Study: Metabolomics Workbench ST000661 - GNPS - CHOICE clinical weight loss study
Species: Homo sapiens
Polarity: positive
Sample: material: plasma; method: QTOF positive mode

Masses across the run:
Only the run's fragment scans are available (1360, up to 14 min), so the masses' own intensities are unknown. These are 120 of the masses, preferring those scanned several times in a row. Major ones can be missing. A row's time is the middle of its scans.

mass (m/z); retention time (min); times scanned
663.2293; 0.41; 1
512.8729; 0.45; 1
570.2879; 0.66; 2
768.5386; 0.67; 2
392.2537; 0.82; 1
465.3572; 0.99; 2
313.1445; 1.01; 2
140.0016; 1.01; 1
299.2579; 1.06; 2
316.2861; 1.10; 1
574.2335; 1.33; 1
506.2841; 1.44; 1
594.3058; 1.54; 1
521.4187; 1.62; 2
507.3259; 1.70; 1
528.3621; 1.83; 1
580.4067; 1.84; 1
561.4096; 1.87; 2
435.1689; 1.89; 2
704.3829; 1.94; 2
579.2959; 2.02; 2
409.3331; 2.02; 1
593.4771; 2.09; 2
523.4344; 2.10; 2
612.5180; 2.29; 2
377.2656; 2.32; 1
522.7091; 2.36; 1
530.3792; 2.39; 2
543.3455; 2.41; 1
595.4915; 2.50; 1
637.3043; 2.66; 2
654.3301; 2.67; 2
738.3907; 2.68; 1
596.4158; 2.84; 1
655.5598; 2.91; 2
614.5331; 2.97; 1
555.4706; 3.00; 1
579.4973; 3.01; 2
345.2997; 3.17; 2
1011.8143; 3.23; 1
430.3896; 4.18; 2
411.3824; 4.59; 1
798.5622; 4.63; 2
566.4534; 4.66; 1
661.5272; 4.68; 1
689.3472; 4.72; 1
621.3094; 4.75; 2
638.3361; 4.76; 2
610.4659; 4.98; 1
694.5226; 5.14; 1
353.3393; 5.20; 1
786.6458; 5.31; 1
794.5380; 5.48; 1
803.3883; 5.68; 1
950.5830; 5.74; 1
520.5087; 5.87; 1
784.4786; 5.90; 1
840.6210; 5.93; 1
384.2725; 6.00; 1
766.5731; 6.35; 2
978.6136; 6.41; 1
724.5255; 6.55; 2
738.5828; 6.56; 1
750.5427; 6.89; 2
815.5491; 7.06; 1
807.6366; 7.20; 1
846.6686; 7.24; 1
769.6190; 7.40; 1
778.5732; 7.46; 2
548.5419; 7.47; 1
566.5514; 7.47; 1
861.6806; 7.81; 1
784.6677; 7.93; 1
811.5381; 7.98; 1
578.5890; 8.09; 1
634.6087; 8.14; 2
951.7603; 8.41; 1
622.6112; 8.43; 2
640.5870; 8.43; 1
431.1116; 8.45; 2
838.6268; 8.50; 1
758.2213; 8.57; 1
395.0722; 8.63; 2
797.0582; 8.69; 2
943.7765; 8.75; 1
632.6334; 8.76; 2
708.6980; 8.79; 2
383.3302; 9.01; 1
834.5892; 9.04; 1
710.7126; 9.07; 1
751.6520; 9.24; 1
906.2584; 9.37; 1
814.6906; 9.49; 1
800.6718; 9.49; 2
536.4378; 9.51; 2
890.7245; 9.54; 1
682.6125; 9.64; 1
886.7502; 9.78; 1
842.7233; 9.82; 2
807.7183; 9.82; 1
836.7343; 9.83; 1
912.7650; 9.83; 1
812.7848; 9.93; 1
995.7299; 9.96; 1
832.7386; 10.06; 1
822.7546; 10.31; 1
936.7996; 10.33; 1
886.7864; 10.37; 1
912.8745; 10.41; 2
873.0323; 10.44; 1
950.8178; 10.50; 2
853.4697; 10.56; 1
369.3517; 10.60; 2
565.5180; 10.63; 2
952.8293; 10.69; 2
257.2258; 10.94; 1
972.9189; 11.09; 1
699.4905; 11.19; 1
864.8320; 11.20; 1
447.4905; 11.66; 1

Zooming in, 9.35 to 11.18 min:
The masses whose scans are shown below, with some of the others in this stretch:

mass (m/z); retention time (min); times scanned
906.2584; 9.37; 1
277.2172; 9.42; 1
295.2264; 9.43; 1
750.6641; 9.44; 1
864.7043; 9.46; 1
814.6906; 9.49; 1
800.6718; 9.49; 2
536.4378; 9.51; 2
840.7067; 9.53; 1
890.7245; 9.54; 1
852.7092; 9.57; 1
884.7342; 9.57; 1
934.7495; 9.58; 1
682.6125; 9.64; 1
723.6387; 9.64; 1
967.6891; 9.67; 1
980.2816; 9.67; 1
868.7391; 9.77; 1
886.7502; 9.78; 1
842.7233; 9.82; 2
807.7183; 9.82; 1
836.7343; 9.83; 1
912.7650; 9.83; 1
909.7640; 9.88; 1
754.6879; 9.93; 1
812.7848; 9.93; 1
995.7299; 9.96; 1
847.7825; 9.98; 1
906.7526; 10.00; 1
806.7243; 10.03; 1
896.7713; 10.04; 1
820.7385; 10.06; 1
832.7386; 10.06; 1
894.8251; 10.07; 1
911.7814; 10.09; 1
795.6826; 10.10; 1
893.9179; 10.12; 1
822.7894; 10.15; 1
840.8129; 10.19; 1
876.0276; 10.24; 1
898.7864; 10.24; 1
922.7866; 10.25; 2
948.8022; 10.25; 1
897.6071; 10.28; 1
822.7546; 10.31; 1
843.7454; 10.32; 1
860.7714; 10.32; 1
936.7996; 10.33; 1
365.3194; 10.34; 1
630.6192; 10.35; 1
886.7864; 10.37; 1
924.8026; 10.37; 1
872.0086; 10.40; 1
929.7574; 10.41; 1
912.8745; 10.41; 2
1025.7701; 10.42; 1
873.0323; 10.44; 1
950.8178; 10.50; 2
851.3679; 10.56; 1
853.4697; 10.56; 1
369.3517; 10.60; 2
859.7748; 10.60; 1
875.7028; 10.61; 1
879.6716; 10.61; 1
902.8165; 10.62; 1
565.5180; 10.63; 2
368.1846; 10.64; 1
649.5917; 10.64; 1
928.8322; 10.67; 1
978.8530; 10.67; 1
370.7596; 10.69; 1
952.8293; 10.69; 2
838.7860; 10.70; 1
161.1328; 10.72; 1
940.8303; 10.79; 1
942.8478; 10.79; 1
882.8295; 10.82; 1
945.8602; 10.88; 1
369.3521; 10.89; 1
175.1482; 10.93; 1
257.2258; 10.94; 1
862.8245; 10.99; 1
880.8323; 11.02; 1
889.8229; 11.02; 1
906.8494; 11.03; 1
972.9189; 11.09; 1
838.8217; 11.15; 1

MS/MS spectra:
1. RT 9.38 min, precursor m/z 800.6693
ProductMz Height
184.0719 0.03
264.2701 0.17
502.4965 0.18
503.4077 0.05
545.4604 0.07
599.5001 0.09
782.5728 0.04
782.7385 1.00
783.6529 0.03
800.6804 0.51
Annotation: Tentative composition C50H88NO6+. The selected precursor is its M+2 isotope peak.

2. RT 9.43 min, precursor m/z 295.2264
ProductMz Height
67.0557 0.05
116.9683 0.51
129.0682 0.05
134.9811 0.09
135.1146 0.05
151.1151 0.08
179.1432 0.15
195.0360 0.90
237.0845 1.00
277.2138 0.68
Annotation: Tentative composition C18H31O3+. This ion alone may not settle the call. Much of the strong signal is not assigned to this ion.

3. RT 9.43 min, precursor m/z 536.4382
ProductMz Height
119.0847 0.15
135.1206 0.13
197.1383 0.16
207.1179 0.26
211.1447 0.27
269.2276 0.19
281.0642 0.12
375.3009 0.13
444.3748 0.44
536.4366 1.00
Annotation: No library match. No formula scored well.

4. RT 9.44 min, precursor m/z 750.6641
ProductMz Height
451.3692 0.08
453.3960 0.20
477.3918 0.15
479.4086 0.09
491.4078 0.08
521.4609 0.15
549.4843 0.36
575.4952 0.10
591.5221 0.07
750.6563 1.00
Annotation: Level 4: C46H88NO6+.
Assigned peaks: m/z 750.6563 C46H88NO6+ precursor; m/z 591.5221 C37H69NO4+•; m/z 479.4086 C30H55O4+; m/z 453.3960 C28H53O4+

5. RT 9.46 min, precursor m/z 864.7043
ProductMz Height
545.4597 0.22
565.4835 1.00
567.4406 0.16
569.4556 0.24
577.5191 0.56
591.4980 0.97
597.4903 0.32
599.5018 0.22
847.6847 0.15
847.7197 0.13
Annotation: Composition C55H94NO6+; not identified further. Confidence 0.99. Likely class: Glycerolipids.
Assigned peaks: m/z 847.6847 C55H91O6+ (loss of NH3); m/z 599.5018 C39H67O4+; m/z 597.4903 C39H65O4+; m/z 591.4980 C37H67O5+; m/z 577.5191 C37H69O4+; m/z 569.4556 C37H61O4+; m/z 567.4406 C37H59O4+; m/z 565.4835 C35H65O5+

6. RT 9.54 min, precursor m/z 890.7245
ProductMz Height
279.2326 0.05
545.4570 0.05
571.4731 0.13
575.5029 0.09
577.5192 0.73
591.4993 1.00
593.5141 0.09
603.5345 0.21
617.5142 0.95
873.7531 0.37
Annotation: Tentative composition C57H96NO6+.
Assigned peaks: m/z 617.5142 C39H69O5+; m/z 603.5345 C39H71O4+; m/z 593.5141 C37H69O5+; m/z 591.4993 C37H67O5+; m/z 577.5192 C37H69O4+; m/z 575.5029 C37H67O4+; m/z 571.4731 C37H63O4+; m/z 545.4570 C35H61O4+; m/z 279.2326 C18H31O2+

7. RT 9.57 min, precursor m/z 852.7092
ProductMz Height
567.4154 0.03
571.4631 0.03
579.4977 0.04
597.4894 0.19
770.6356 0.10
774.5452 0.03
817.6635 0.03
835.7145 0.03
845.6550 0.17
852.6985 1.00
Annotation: Tentative composition C54H94NO6+.

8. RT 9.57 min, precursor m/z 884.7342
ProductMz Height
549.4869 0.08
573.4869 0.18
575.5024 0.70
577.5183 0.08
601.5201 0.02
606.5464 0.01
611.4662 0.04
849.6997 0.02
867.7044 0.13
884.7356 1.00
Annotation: Tentative composition C55H98NO7+.
Assigned peaks: m/z 884.7356 C55H98NO7+ precursor; m/z 611.4662 C39H63O5+; m/z 577.5183 C37H69O4+; m/z 575.5024 C37H67O4+; m/z 573.4869 C37H65O4+; m/z 549.4869 C35H65O4+

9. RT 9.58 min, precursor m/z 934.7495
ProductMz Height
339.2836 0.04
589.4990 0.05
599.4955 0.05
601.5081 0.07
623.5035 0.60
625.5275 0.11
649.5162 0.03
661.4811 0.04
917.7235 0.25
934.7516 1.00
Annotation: C59H100NO7+; most likely C59H96O7 as [M+NH4]+. No structure assigned. Confidence 0.84. Likely class: Glycerolipids.
Assigned peaks: m/z 934.7516 C59H100NO7+ precursor; m/z 917.7235 C59H97O7+ (loss of NH3); m/z 661.4811 C43H65O5+; m/z 623.5035 C41H67O4+; m/z 601.5081 C38H67NO4+•; m/z 589.4990 C41H65O2+

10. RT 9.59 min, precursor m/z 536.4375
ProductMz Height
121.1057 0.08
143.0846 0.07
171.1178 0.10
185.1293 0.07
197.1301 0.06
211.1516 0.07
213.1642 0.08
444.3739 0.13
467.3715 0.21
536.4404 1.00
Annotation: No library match. No formula scored well. Fragments with one fitting formula: 171.1178 C13H15+.

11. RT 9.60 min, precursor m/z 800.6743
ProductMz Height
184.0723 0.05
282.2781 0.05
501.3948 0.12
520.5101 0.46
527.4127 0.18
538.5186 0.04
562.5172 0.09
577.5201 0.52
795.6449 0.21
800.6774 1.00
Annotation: Tentative composition C50H90NO6+. This scan alone may not settle the call. Confidence 0.79.
Assigned peaks: m/z 800.6774 C50H90NO6+ precursor; m/z 577.5201 C37H69O4+; m/z 538.5186 C34H68NO3+; m/z 527.4127 C34H55O4+; m/z 520.5101 C34H66NO2+; m/z 501.3948 C32H53O4+

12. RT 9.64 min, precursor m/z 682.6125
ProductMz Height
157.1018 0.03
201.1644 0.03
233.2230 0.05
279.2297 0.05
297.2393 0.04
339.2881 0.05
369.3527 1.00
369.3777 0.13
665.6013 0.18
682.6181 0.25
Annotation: [M+NH4]+ of CE 18:2;O, C45H76O3. This scan alone may not settle the call. Confidence 0.92.
Assigned peaks: m/z 682.6181 C45H80NO3+ precursor; m/z 369.3527 C27H45+

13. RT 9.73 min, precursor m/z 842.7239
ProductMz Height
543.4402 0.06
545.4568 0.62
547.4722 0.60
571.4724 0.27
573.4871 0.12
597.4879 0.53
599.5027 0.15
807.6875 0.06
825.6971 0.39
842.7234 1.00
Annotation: [M+NH4]+ of TG 50:5, C53H92O6 (rule-based lipid annotation).
Assigned peaks: m/z 842.7234 C53H96NO6+ precursor; m/z 825.6971 C53H93O6+ (loss of NH3); m/z 807.6875 C53H91O5+ (loss of H2O + NH3); m/z 599.5027 C39H67O4+; m/z 597.4879 C39H65O4+; m/z 573.4871 C37H65O4+; m/z 571.4724 C37H63O4+; m/z 547.4722 C35H63O4+; m/z 545.4568 C35H61O4+; m/z 543.4402 C35H59O4+

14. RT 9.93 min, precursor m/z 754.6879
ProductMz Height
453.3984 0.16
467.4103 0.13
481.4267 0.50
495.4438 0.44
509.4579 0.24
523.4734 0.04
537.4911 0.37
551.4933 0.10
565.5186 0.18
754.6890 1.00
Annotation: Level 4: C46H92NO6+.
Assigned peaks: m/z 754.6890 C46H92NO6+ precursor; m/z 565.5186 C36H69O4+; m/z 537.4911 C34H65O4+; m/z 523.4734 C33H63O4+; m/z 509.4579 C32H61O4+; m/z 495.4438 C31H59O4+; m/z 481.4267 C30H57O4+; m/z 467.4103 C29H55O4+

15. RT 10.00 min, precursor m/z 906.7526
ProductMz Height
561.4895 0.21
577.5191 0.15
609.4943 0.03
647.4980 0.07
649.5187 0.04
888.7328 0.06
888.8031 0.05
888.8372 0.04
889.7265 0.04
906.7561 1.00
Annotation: C58H100NO6+; most likely C58H96O6 as [M+NH4]+. No structure assigned. Confidence 0.97. Likely class: Glycerolipids.
Assigned peaks: m/z 906.7561 C58H100NO6+ precursor; m/z 889.7265 C58H97O6+ (loss of NH3); m/z 649.5187 C43H69O4+; m/z 577.5191 C37H69O4+; m/z 561.4895 C36H65O4+

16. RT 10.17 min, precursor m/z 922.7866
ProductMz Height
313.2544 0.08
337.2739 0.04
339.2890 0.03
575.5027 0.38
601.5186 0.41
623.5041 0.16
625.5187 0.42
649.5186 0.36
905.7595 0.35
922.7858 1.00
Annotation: Level 3: TG 56:7 | C59H100O6 | [M+NH4]+. Only the total of carbons and double bonds is known.
Assigned peaks: m/z 922.7858 C59H104NO6+ precursor; m/z 905.7595 C59H101O6+ (loss of NH3); m/z 649.5186 C43H69O4+; m/z 625.5187 C41H69O4+; m/z 623.5041 C41H67O4+; m/z 601.5186 C39H69O4+; m/z 575.5027 C37H67O4+; m/z 339.2890 C21H39O3+; m/z 337.2739 C21H37O3+; m/z 313.2544 C22H33O+

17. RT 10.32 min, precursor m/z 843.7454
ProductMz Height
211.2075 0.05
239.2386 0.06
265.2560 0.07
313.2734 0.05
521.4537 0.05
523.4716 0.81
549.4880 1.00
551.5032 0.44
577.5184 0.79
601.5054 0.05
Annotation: Tentative composition C54H99O6+.
Assigned peaks: m/z 577.5184 C37H69O4+; m/z 551.5032 C35H67O4+; m/z 549.4880 C35H65O4+; m/z 523.4716 C33H63O4+; m/z 313.2734 C19H37O3+; m/z 239.2386 C16H31O+

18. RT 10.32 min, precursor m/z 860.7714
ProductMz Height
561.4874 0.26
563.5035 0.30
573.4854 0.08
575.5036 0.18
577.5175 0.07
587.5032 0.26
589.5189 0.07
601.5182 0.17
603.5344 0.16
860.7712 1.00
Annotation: triacylglycerol; TG 51:3; C54H98O6; [M+NH4]+.
Assigned peaks: m/z 860.7712 C54H102NO6+ precursor; m/z 603.5344 C39H71O4+; m/z 601.5182 C39H69O4+; m/z 589.5189 C38H69O4+; m/z 587.5032 C38H67O4+; m/z 577.5175 C37H69O4+; m/z 575.5036 C37H67O4+; m/z 563.5035 C36H67O4+; m/z 561.4874 C36H65O4+

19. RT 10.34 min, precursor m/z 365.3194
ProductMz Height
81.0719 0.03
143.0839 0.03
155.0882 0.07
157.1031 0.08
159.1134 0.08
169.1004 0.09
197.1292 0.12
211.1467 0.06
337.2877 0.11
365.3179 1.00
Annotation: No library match. No formula scored well. Neutral losses: C2H4 to 337.2877. Fragments with one fitting formula: 159.1134 C7H15N2O2+.

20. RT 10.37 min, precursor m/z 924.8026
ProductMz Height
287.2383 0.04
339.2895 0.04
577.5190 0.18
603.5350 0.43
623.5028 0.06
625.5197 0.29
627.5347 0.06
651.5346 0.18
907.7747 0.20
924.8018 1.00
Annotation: Lipid: TG 56:6 (C59H102O6, [M+NH4]+).
Assigned peaks: m/z 924.8018 C59H106NO6+ precursor; m/z 907.7747 C59H103O6+ (loss of NH3); m/z 651.5346 C43H71O4+; m/z 627.5347 C41H71O4+; m/z 625.5197 C41H69O4+; m/z 623.5028 C41H67O4+; m/z 603.5350 C39H71O4+; m/z 577.5190 C37H69O4+; m/z 339.2895 C21H39O3+; m/z 287.2383 C20H31O+

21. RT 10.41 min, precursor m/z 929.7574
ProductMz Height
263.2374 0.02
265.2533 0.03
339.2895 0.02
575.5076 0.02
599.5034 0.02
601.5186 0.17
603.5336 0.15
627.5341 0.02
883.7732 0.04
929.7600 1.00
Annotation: Comes out with scan 20, and together they fit one molecule, C59H102O6, as [M+NH4]+ there and [M+Na]+ here. That would make the ion C59H102NaO6+.
Assigned peaks: m/z 929.7600 C59H102NaO6+ precursor; m/z 339.2895 C21H39O3+; m/z 265.2533 C18H33O+; m/z 263.2374 C18H31O+

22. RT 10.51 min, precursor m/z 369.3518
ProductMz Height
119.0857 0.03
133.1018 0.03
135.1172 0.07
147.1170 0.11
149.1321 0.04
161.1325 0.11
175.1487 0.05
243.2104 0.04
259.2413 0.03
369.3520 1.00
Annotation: Composition C27H45+; not identified further. Confidence 1.00. Likely class: Steroids and steroid derivatives.
Assigned peaks: m/z 369.3520 C27H45+ precursor; m/z 243.2104 C18H27+; m/z 175.1487 C13H19+; m/z 161.1325 C12H17+; m/z 149.1321 C11H17+; m/z 147.1170 C11H15+; m/z 135.1172 C10H15+; m/z 133.1018 C10H13+; m/z 119.0857 C9H11+

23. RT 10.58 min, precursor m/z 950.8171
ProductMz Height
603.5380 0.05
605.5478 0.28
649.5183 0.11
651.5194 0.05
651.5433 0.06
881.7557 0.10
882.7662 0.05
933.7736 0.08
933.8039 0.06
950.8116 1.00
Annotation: [M+NH4]+ of TG 58:7, C61H104O6 (rule-based lipid annotation).
Assigned peaks: m/z 950.8116 C61H108NO6+ precursor; m/z 882.7662 C57H102O6+•; m/z 651.5433 C39H73NO6+•; m/z 649.5183 C43H69O4+; m/z 603.5380 C39H71O4+

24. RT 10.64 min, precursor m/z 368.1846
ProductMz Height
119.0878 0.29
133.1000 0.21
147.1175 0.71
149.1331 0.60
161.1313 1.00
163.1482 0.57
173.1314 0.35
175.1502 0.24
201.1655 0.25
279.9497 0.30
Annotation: Tentative composition C22H26NO4+. This scan alone may not settle the call.

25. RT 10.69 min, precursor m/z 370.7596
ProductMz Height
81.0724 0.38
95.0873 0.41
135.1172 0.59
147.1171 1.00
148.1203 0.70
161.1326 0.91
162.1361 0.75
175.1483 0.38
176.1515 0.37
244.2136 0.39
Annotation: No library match. No formula scored well. Fragments with one fitting formula: 161.1326 C12H17+, 147.1171 C11H15+, 135.1172 C10H15+.

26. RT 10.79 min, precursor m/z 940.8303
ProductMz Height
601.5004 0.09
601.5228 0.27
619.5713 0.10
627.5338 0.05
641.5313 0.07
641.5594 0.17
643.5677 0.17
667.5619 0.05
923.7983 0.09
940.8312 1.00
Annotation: Composition C60H110NO6+; not identified further. Confidence 0.98. Likely class: Glycerolipids.
Assigned peaks: m/z 940.8312 C60H110NO6+ precursor; m/z 643.5677 C42H75O4+; m/z 627.5338 C41H71O4+; m/z 619.5713 C43H73NO+•; m/z 601.5228 C39H69O4+

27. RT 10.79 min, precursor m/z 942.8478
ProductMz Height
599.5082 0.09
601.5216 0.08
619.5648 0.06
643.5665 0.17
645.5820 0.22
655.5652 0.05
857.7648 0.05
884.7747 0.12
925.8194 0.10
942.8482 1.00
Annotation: Composition C60H112NO6+; not identified further. Confidence 0.98. Likely class: Glycerolipids.
Assigned peaks: m/z 942.8482 C60H112NO6+ precursor; m/z 884.7747 C56H102NO6+ (loss of C4H10); m/z 655.5652 C43H75O4+; m/z 645.5820 C42H77O4+; m/z 643.5665 C42H75O4+; m/z 619.5648 C40H75O4+; m/z 601.5216 C39H69O4+

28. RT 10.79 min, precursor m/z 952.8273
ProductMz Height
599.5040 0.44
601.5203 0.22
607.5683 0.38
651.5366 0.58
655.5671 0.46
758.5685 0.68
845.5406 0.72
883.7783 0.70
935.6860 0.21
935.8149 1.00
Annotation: Level 3: TG 58:6 | C61H106O6 | [M+NH4]+.
Assigned peaks: m/z 883.7783 C57H103O6+ (loss of C4H7N); m/z 655.5671 C43H75O4+; m/z 651.5366 C43H71O4+; m/z 607.5683 C39H75O4+; m/z 601.5203 C39H69O4+; m/z 599.5040 C39H67O4+

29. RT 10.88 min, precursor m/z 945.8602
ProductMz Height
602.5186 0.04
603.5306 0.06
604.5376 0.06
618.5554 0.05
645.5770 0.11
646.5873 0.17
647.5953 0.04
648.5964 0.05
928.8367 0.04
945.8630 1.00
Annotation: Composition C59H113N2O6+; not identified further. This ion alone may not settle the call. Confidence 0.97.
Assigned peaks: m/z 945.8630 C59H113N2O6+ precursor; m/z 928.8367 C59H110NO6+ (loss of NH3); m/z 648.5964 C41H78NO4+; m/z 647.5953 C37H79N2O6+; m/z 645.5770 C37H77N2O6+; m/z 603.5306 C34H71N2O6+

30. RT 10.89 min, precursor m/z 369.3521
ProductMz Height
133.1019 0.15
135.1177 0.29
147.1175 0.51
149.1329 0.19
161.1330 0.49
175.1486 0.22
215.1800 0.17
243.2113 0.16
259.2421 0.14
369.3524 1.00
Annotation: Composition C27H45+; not identified further. Confidence 1.00. Likely class: Steroids and steroid derivatives.
Assigned peaks: m/z 369.3524 C27H45+ precursor; m/z 259.2421 C19H31+; m/z 243.2113 C18H27+; m/z 215.1800 C16H23+; m/z 175.1486 C13H19+; m/z 161.1330 C12H17+; m/z 149.1329 C11H17+; m/z 147.1175 C11H15+; m/z 135.1177 C10H15+; m/z 133.1019 C10H13+

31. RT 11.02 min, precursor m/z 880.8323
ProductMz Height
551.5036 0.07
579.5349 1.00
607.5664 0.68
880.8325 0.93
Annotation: C55H110NO6+; most likely C55H106O6 as [M+NH4]+. No structure assigned. Confidence 1.00. Likely class: Glycerolipids.
Assigned peaks: m/z 880.8325 C55H110NO6+ precursor; m/z 607.5664 C39H75O4+; m/z 579.5349 C37H71O4+; m/z 551.5036 C35H67O4+

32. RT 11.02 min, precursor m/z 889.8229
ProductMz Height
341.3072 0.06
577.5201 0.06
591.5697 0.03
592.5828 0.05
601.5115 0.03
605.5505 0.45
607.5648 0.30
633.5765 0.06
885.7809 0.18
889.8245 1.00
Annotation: C57H109O6+; most likely C57H108O6 as [M+H]+. No structure assigned. Confidence 0.90. Likely class: Glycerolipids.
Assigned peaks: m/z 889.8245 C57H109O6+ precursor; m/z 607.5648 C39H75O4+; m/z 605.5505 C39H73O4+; m/z 591.5697 C39H75O3+; m/z 577.5201 C37H69O4+; m/z 341.3072 C21H41O3+

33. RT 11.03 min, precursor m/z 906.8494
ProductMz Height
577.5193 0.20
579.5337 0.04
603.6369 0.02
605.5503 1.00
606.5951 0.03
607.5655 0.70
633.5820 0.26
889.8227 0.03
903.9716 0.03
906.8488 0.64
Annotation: Elutes with scan 32, and together they fit one molecule, C57H108O6, as [M+H]+ there and [M+NH4]+ here. [M+NH4]+ of TG 54:1, C57H108O6 (rule-based lipid annotation). Only the total of carbons and double bonds is known.
Assigned peaks: m/z 906.8488 C57H112NO6+ precursor; m/z 633.5820 C41H77O4+; m/z 607.5655 C39H75O4+; m/z 605.5503 C39H73O4+; m/z 579.5337 C37H71O4+; m/z 577.5193 C37H69O4+

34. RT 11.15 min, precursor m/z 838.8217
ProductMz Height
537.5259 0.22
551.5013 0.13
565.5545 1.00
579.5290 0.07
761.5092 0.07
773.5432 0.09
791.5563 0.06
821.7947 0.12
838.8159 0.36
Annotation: Tentative composition C53H108NO5+.
Assigned peaks: m/z 838.8159 C53H108NO5+ precursor; m/z 821.7947 C53H105O5+ (loss of NH3); m/z 565.5545 C37H73O3+; m/z 537.5259 C35H69O3+

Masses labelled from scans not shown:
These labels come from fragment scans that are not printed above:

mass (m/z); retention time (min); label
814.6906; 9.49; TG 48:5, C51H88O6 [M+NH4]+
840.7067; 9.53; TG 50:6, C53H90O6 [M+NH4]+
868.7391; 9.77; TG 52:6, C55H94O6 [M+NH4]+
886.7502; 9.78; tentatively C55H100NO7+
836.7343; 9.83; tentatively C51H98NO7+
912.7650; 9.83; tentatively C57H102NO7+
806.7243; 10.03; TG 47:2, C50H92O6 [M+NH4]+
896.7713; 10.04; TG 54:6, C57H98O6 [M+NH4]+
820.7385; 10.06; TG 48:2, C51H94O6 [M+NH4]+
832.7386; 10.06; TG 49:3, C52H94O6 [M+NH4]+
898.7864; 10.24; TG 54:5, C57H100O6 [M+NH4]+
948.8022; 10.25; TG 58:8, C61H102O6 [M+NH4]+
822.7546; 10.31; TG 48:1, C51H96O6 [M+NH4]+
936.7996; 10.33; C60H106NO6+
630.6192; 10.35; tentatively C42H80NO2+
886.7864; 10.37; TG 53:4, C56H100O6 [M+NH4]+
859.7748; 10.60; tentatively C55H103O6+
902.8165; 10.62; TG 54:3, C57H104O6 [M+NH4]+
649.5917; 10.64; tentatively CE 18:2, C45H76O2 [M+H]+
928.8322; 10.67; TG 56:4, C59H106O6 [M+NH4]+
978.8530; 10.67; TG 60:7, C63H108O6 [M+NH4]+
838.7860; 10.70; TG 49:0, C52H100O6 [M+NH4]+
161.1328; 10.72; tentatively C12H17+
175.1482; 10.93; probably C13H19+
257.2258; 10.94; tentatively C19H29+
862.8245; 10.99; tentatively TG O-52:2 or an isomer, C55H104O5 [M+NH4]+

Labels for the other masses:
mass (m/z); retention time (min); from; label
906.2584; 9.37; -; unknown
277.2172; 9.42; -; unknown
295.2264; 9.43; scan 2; tentatively C18H31O3+ (the spectrum may be mixed)
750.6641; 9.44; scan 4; C46H88NO6+
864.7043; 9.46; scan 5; C55H94NO6+
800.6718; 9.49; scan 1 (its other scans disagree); perhaps an isotope peak of C50H88NO6+
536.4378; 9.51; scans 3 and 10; unknown
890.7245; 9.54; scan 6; tentatively C57H96NO6+
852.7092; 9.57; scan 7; tentatively C54H94NO6+
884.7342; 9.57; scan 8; tentatively C55H98NO7+
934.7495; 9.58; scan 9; probably C59H96O7 [M+NH4]+
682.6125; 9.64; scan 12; likely CE 18:2;O, C45H76O3 [M+NH4]+
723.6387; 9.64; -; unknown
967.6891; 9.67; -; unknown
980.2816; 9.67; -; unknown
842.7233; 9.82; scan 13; TG 50:5, C53H92O6 [M+NH4]+
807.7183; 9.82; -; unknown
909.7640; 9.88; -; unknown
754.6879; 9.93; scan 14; C46H92NO6+
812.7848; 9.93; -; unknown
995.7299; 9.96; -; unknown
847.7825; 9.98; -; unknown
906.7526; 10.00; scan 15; probably C58H96O6 [M+NH4]+
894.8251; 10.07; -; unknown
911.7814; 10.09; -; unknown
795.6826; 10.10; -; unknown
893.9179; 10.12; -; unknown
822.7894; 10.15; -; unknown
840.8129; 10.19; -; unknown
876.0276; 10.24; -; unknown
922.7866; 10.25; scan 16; TG 56:7, C59H100O6 [M+NH4]+
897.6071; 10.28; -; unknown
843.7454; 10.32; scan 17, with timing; probably [M+H]+ of the molecule that gives 860.7714 (TG 51:3)
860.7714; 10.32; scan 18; TG 51:3, C54H98O6 [M+NH4]+
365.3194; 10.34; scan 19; unknown
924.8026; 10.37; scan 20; TG 56:6, C59H102O6 [M+NH4]+
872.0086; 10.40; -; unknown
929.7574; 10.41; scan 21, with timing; probably [M+Na]+ of the molecule that gives 924.8026 (TG 56:6)
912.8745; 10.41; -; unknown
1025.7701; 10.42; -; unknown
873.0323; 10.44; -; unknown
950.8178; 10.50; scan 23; TG 58:7, C61H104O6 [M+NH4]+
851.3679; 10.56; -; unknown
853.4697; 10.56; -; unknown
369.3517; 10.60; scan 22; C27H45+
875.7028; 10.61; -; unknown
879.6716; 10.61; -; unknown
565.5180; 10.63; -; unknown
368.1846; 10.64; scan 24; tentatively C22H26NO4+
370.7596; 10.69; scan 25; unknown
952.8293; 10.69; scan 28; TG 58:6, C61H106O6 [M+NH4]+
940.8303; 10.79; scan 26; C60H110NO6+
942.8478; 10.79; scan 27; C60H112NO6+
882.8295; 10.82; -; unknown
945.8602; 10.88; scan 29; probably C59H113N2O6+
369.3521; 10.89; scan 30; C27H45+
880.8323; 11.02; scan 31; probably C55H106O6 [M+NH4]+
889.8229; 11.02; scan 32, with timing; probably [M+H]+ of the molecule that gives 906.8494 (TG 54:1)
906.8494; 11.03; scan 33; TG 54:1, C57H108O6 [M+NH4]+
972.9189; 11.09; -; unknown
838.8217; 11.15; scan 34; tentatively C53H108NO5+

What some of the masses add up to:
- At 10.32 min, 2 masses probably come from one molecule, TG 51:3 (C54H98O6): 860.7714 [M+NH4]+ and 843.7454 [M+H]+.
- At 10.37 min, 2 masses probably come from one molecule, TG 56:6 (C59H102O6): 924.8026 [M+NH4]+ and 929.7574 [M+Na]+.
- At 11.03 min, 2 masses probably come from one molecule, TG 54:1 (C57H108O6): 906.8494 [M+NH4]+ and 889.8229 [M+H]+.